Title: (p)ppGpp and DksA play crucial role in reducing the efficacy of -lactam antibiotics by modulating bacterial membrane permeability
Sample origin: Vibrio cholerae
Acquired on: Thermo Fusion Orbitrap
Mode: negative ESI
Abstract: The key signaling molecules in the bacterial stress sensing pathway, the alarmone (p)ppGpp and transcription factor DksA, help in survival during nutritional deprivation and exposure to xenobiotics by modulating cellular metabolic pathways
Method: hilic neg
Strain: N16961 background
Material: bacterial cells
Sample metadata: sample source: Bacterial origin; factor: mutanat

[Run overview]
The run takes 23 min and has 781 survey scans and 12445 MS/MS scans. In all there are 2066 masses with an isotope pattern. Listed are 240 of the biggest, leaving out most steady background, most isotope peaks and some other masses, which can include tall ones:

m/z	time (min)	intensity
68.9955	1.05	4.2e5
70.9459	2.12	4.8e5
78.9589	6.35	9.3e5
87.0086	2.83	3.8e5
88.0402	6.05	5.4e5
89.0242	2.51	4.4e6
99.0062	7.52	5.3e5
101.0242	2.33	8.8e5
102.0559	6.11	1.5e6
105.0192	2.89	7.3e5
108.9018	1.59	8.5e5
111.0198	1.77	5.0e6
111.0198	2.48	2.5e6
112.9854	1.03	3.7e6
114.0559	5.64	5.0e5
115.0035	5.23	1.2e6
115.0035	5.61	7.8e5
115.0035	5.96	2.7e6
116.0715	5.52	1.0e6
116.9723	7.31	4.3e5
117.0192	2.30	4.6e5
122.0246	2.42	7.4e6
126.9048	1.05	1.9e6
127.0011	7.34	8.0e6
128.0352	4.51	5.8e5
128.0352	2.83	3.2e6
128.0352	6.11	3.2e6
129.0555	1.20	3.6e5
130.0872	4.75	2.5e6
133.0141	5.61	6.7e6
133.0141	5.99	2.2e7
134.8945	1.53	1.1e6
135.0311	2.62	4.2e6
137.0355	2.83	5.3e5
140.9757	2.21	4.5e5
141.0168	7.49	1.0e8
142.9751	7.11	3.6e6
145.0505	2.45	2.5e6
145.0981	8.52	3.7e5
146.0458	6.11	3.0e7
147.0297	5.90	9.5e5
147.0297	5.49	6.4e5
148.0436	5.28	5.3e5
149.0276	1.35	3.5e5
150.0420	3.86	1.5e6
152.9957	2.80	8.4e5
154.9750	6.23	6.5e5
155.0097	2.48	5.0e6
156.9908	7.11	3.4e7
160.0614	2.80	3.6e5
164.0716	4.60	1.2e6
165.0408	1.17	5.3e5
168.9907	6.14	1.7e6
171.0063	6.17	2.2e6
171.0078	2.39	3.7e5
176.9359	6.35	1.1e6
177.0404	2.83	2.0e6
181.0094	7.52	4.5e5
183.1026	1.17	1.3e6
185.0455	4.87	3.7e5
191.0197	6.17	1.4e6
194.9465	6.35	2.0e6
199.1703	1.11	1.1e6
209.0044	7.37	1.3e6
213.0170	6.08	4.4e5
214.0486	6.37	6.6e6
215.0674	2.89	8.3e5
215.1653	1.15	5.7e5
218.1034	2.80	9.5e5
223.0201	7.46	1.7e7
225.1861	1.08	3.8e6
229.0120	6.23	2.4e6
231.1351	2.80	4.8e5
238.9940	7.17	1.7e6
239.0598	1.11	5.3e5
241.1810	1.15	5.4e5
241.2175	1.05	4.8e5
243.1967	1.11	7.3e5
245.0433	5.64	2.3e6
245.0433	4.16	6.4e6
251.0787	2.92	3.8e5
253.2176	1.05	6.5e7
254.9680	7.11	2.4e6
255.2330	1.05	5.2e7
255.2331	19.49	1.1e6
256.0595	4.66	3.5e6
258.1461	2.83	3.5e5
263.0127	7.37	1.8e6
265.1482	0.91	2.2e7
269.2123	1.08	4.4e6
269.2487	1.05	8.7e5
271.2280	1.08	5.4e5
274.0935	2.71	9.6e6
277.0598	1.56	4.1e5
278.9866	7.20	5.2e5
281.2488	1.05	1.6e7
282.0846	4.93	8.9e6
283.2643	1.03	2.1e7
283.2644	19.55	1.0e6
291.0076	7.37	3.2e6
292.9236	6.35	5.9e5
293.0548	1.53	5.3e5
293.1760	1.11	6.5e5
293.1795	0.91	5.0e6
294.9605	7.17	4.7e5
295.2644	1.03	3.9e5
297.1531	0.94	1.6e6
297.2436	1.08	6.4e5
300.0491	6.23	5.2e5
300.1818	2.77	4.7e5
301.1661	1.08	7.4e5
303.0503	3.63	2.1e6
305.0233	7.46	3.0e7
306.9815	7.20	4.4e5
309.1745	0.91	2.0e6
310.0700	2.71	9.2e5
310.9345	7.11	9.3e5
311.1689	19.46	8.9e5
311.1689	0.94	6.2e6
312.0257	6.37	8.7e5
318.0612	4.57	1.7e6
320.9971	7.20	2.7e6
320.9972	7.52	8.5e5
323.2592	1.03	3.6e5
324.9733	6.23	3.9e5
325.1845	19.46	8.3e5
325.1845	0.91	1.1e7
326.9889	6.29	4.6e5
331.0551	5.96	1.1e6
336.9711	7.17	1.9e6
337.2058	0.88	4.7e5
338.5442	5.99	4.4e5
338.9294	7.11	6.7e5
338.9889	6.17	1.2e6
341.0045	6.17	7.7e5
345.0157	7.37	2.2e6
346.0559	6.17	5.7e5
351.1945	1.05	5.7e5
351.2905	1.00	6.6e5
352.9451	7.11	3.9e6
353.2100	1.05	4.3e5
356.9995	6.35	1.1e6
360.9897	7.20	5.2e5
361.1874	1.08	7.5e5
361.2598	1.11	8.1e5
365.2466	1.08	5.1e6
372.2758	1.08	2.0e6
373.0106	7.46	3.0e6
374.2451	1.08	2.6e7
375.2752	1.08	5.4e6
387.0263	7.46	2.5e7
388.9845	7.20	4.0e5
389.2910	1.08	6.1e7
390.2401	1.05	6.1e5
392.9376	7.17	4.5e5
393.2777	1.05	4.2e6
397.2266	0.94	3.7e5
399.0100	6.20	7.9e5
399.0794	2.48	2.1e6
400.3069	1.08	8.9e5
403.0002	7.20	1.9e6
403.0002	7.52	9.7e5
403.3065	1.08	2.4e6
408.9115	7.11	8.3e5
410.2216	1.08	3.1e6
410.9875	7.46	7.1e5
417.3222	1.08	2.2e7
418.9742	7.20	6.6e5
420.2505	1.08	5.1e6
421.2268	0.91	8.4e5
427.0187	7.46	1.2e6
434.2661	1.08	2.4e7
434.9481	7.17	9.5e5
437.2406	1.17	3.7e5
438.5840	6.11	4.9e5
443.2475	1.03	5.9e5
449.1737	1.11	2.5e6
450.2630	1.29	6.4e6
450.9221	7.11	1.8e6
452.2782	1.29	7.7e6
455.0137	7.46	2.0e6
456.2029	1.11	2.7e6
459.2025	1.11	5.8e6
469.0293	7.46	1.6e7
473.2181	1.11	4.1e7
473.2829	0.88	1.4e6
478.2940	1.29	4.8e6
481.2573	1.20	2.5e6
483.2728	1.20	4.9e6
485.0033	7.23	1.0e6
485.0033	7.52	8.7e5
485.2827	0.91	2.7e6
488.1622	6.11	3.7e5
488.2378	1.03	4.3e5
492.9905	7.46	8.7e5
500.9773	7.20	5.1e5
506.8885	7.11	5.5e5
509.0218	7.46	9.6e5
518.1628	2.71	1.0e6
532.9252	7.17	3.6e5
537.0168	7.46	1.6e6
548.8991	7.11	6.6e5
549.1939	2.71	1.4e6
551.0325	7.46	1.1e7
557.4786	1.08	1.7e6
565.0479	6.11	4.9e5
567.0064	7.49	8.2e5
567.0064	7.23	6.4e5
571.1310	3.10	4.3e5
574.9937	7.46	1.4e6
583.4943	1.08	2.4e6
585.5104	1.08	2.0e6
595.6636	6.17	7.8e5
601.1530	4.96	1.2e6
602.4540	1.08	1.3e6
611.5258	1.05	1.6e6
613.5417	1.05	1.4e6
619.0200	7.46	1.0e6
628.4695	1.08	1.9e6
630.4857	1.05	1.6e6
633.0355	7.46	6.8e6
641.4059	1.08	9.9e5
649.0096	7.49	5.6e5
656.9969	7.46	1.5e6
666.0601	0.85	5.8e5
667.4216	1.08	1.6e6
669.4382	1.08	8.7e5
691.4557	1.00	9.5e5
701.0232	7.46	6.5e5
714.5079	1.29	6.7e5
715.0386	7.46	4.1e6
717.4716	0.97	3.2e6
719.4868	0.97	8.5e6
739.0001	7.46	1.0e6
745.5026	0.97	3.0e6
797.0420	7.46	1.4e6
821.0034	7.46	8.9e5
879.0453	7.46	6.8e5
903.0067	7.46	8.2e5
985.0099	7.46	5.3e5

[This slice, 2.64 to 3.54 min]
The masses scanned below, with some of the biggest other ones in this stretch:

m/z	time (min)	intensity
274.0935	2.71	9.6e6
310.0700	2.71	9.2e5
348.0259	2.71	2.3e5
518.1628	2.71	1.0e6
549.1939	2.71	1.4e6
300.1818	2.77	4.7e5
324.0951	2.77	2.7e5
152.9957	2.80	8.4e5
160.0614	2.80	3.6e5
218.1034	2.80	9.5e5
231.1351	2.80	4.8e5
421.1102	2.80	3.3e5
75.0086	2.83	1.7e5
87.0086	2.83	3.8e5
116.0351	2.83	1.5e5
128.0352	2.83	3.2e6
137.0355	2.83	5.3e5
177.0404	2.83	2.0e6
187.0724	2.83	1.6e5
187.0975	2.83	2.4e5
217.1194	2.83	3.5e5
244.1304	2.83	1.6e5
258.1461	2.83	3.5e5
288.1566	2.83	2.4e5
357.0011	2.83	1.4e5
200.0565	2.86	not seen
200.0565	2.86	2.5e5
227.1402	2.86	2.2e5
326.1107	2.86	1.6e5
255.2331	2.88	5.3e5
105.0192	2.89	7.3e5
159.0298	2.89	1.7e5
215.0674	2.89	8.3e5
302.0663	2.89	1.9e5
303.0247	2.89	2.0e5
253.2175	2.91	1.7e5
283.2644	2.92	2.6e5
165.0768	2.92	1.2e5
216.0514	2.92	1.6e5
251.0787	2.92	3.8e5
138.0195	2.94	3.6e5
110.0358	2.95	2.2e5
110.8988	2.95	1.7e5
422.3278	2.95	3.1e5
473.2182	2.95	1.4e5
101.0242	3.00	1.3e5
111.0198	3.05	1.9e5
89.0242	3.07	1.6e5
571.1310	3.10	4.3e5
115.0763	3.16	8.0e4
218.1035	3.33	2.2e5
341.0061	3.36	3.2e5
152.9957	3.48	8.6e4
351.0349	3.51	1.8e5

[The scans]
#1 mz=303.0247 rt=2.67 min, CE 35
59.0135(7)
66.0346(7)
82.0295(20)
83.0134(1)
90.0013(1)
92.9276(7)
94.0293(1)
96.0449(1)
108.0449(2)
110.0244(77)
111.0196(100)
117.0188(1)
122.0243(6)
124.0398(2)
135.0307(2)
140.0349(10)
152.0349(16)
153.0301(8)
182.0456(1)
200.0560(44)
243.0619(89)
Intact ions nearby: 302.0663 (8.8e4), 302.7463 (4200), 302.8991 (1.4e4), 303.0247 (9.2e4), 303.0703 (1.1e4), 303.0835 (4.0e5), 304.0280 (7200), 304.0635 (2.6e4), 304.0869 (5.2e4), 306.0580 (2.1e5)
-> Formula: undetermined. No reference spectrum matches. The spectrum may be mixed.

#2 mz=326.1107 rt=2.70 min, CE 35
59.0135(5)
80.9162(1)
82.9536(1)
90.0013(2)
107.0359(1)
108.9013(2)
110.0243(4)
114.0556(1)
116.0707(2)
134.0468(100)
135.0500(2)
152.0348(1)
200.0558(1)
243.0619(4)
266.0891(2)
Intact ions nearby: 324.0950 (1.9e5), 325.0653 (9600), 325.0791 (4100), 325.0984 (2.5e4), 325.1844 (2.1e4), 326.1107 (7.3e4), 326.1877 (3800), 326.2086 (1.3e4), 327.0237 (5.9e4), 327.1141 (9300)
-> Likely Adenosine, Nc1ncnc2c1ncn2C1OC(CO)C(O)C1O (C10H13N5O4, [M+CH3COO]-). Class: Purine nucleosides.
Peak assignments:
- 134.0468 C5H4N5- deprotonated adenine
- 59.0135 C2H3O2-
Possible structures for C10H13N5O4 [M+CH3COO]- (probability):
- Adenosine, Nc1ncnc2c1ncn2C1OC(CO)C(O)C1O 0.71
- something else 0.29

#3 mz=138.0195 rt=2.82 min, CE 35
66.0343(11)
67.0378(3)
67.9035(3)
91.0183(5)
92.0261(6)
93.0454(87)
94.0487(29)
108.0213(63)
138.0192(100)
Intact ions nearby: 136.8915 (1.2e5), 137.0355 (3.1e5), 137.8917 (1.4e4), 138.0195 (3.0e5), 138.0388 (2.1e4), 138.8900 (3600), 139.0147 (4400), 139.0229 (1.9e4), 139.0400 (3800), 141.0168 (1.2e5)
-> Likely formula C6H5NO3 ([M-H]-, ion C6H4NO3-).

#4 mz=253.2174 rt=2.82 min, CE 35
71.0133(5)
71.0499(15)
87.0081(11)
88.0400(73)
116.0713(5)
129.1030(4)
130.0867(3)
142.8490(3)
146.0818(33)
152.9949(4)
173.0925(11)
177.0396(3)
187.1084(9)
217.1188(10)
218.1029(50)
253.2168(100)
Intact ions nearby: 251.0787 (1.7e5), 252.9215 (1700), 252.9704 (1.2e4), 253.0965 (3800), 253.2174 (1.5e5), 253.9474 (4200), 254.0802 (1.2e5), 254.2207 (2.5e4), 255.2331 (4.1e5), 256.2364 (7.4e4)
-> Ion formula C16H29O2-; adduct and structure open. Some main peaks are unassigned, so the spectrum may be mixed.

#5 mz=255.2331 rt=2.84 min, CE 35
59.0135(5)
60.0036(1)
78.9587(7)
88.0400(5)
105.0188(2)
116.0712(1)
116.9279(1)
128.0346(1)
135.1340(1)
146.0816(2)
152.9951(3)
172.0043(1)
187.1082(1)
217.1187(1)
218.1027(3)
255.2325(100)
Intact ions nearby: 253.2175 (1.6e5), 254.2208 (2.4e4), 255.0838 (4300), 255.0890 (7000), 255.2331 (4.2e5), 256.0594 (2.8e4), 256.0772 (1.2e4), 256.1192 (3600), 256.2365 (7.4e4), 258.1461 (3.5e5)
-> Best ion formula, uncertain: C16H31O2-.

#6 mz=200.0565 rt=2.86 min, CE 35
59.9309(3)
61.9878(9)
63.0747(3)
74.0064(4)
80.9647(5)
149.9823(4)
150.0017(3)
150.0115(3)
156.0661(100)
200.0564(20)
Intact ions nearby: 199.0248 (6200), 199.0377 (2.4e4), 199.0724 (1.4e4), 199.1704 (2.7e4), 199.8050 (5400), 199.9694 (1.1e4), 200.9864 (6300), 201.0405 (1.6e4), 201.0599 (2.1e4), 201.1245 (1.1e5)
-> Best ion formula, uncertain: C8H10NO5-. May be an in-source fragment.
Peak assignments:
- 200.0564 precursor
- 156.0661 C7H10NO3- (CO2 lost)

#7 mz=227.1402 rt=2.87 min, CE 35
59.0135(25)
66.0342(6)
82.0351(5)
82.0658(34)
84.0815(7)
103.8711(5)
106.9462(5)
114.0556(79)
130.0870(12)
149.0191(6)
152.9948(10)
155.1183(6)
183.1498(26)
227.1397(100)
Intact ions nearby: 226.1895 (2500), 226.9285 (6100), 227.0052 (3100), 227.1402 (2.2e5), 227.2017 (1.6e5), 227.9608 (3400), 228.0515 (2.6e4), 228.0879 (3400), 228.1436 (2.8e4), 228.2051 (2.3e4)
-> Ion formula C11H19N2O3-; adduct and structure open. Class: Carboxylic acids and derivatives.
Peak assignments:
- 227.1397 precursor
- 183.1498 C10H19N2O- (CO2 lost)
- 155.1183 C8H15N2O- (C3H4O2 lost)
- 130.0870 C6H12NO2- (C5H7NO lost)
- 114.0556 C5H8NO2-
- 84.0815 C5H10N-
- 82.0658 C5H8N-
- 66.0342 C4H4N-
- 59.0135 C2H3O2-

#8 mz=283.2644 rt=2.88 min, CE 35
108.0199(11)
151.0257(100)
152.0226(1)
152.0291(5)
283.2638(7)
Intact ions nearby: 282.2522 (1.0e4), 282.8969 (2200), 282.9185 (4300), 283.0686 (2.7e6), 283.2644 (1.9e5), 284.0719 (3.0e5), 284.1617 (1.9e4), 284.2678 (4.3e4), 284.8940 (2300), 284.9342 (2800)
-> Best ion formula, uncertain: C18H35O2-. Some main peaks are unassigned, so the spectrum may be mixed. The spectrum may be mixed.

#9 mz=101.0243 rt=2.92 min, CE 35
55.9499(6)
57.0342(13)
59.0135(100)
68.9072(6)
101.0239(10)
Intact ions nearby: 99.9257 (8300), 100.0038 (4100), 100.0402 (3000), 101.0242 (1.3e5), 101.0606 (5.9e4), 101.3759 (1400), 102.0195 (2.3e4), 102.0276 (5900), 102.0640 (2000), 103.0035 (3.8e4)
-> Likely formula C4H6O3 ([M-H]-, ion C4H5O3-).
Peak assignments:
- 101.0239 precursor
- 59.0135 C2H3O2- (C2H2O lost)
- 57.0342 C3H5O- (CO2 lost)

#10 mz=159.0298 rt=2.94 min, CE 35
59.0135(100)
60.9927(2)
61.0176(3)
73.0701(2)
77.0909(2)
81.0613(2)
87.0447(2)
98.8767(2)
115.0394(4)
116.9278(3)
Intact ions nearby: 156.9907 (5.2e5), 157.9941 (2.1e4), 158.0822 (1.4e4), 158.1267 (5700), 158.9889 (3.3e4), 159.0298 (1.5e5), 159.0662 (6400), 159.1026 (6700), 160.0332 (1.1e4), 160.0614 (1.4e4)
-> Ion formula C6H7O5-; adduct and structure open.
Peak assignments:
- 59.0135 C2H3O2-

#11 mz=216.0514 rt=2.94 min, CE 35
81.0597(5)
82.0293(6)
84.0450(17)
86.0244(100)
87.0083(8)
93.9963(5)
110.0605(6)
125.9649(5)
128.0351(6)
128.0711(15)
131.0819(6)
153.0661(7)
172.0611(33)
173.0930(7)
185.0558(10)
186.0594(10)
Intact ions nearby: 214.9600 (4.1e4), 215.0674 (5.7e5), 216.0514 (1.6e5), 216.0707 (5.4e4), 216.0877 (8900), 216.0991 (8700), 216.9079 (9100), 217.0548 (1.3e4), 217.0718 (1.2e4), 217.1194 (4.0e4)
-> Likely formula C8H11NO6 ([M-H]-, ion C8H10NO6-). Class: Carboxylic acids and derivatives.
Peak assignments:
- 172.0611 C7H10NO4- (CO2 lost)
- 128.0711 C6H10NO2- (C2O4 lost)
- 128.0351 C5H6NO3- (C3H4O3 lost)
- 110.0605 C6H8NO-
- 87.0083 C3H3O3-
- 86.0244 C3H4NO2-
- 84.0450 C4H6NO-
- 82.0293 C4H4NO-
Possible structures for C8H11NO6 [M-H]- (probability):
- 2-(2-oxopropanoylamino)pentanedioic acid, CC(=O)C(=O)NC(CCC(=O)O)C(=O)O 0.34
- O=C(O)CCCNC(=O)C(=O)CC(=O)O (in silico) 0.13
- something else 0.53

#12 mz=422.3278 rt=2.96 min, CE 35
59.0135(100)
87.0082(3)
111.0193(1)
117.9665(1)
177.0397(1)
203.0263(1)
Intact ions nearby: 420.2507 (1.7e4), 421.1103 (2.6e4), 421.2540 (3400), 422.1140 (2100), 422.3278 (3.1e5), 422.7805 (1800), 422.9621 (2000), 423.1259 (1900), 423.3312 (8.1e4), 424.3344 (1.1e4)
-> Best ion formula, uncertain: C25H44NO4-.
Peak assignments:
- 59.0135 C2H3O2-

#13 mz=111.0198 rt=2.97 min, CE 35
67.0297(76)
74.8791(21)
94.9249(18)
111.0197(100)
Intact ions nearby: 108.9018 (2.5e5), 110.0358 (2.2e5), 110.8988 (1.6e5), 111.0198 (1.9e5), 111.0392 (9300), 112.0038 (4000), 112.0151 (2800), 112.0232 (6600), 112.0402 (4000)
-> Best ion formula, uncertain: C4H3N2O2-. The spectrum may be mixed.
Peak assignments:
- 111.0197 precursor
- 67.0297 C3H3N2- (CO2 lost)

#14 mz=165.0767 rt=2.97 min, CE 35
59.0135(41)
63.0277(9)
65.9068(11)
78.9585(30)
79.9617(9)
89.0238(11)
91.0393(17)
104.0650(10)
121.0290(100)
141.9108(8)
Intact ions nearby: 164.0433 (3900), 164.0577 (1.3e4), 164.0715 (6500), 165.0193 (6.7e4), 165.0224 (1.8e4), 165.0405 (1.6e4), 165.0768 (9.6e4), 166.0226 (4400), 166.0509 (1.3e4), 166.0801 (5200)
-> Best ion formula, uncertain: C6H13O5-. Some main peaks are unassigned, so the spectrum may be mixed. The spectrum may be mixed.

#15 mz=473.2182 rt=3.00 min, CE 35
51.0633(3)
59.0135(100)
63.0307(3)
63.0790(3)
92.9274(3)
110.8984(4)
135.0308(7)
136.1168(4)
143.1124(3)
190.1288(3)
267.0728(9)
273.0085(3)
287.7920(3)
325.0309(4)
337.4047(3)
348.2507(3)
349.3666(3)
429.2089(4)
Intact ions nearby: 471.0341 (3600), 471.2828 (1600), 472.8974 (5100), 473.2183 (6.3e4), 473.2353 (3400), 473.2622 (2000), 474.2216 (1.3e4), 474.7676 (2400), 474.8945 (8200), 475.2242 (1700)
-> Best ion formula, uncertain: C26H33O8-. This scan alone may not settle the call.
Peak assignments:
- 59.0135 C2H3O2-

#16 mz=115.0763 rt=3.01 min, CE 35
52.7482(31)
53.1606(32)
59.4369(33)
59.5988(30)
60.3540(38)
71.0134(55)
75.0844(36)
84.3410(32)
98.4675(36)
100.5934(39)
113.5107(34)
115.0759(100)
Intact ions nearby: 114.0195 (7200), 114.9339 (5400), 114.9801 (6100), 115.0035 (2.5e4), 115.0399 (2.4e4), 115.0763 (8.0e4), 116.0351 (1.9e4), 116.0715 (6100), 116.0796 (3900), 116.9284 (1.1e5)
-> Ion formula C6H11O2-; adduct and structure open. This scan alone may not settle the call. Some main peaks are unassigned, so the spectrum may be mixed.

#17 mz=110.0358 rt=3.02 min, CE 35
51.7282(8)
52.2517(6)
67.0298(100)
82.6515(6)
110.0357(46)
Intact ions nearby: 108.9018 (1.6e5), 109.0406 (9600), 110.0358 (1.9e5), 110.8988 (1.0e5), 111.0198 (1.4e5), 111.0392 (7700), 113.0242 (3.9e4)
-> Likely formula C4H5N3O ([M-H]-, ion C4H4N3O-). This scan alone may not settle the call.
Peak assignments:
- 110.0357 precursor
- 67.0298 C3H3N2- (HNCO lost)
Possible structures for C4H5N3O [M-H]- (probability):
- Cytosine, N=c1ccnc(O)[nH]1 0.13
- Isocytosine, Nc1nc(=O)cc[nH]1 0.06
- something else 0.81

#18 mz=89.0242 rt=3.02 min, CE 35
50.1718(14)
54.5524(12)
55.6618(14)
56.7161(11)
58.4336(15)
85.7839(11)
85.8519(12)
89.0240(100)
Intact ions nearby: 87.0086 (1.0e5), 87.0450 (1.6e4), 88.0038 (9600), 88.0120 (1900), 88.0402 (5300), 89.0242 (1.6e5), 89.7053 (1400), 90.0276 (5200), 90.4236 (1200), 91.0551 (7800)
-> Ion formula C3H5O3-; adduct and structure open. This scan alone may not settle the call.

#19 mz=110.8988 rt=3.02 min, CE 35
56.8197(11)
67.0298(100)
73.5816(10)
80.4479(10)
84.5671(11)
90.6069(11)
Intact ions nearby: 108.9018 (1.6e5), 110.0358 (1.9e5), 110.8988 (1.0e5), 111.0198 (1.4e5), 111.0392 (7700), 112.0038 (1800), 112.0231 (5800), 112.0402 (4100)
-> Reads as inorganic or metal-containing ion. This scan alone may not settle the call. The spectrum may be mixed.

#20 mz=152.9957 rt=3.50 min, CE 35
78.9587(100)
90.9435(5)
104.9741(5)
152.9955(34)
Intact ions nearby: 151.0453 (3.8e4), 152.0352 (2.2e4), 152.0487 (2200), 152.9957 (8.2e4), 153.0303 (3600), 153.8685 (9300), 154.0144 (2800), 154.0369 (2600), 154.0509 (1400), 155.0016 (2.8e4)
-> Ion formula C3H6O5P-; adduct and structure open.
Peak assignments:
- 152.9955 precursor
- 104.9741 C2H2O3P- (CH4O2 lost)
- 78.9587 O3P- (C3H6O2 lost)

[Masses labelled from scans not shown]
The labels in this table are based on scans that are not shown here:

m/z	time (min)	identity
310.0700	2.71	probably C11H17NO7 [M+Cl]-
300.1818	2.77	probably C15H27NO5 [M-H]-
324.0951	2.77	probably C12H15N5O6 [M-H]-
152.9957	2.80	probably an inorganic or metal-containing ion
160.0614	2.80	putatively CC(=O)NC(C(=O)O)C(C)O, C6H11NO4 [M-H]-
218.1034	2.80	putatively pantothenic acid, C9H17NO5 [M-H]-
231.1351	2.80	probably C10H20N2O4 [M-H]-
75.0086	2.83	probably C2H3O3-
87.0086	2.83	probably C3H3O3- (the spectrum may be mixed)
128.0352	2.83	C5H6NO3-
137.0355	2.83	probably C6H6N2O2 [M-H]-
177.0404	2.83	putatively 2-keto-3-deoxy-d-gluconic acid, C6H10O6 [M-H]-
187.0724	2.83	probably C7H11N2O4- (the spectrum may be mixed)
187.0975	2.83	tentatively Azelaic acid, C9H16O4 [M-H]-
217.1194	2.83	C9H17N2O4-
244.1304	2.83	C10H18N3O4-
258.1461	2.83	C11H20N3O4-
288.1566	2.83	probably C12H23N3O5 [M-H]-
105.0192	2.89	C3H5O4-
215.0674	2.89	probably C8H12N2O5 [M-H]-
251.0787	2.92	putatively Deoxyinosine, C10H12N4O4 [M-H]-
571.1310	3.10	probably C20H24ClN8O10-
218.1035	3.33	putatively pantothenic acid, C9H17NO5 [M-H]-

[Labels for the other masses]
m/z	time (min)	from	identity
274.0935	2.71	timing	probably [M-H]- of the molecule that gives 310.0700 (C11H17NO7)
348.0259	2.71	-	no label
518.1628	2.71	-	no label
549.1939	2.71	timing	probably [2M-H]- of the molecule that gives 310.0700 (C11H17NO7)
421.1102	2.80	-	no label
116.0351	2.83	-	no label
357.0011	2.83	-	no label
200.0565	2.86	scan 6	tentatively C8H10NO5- (not in the survey scan, so doubtful)
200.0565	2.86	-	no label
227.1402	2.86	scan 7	C11H19N2O3-
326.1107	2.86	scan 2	likely Adenosine, C10H13N5O4 [M+CH3COO]-
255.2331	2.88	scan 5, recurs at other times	tentatively C16H31O2- (perhaps background, or a peak's tail)
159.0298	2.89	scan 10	C6H7O5-
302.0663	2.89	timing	probably [M+Cl]- of the molecule that gives 326.1107 (likely Adenosine)
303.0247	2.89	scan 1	no label
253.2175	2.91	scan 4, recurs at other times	probably C16H29O2- (the spectrum may be mixed) (perhaps background, or a peak's tail)
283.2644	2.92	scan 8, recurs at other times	tentatively C18H35O2- (the spectrum may be mixed) (perhaps background, or a peak's tail)
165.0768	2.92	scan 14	tentatively C6H13O5- (the spectrum may be mixed)
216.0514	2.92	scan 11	probably C8H11NO6 [M-H]-
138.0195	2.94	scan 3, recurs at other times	probably C6H5NO3 [M-H]- (perhaps background, or a peak's tail)
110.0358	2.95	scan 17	probably C4H5N3O [M-H]-
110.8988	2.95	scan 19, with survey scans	probably an isotope peak of 108.9018
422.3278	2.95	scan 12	tentatively C25H44NO4-
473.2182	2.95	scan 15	tentatively C26H33O8-
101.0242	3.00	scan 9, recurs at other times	probably C4H6O3 [M-H]- (perhaps background, or a peak's tail)
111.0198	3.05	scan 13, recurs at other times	tentatively C4H3N2O2- (the spectrum may be mixed) (perhaps background, or a peak's tail)
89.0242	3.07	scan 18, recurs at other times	probably C3H5O3- (perhaps background, or a peak's tail)
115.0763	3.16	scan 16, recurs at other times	probably C6H11O2- (the spectrum may be mixed) (perhaps background, or a peak's tail)
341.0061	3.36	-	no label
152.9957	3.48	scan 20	C3H6O5P-
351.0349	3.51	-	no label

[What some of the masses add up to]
- At 2.71 min, 3 masses probably come from one molecule, C11H17NO7: 310.0700 [M+Cl]-, 274.0935 [M-H]- and 549.1939 [2M-H]-.
- At 2.86 min, 2 masses probably come from one molecule, likely Adenosine (C10H13N5O4): 326.1107 [M+CH3COO]- and 302.0663 [M+Cl]-.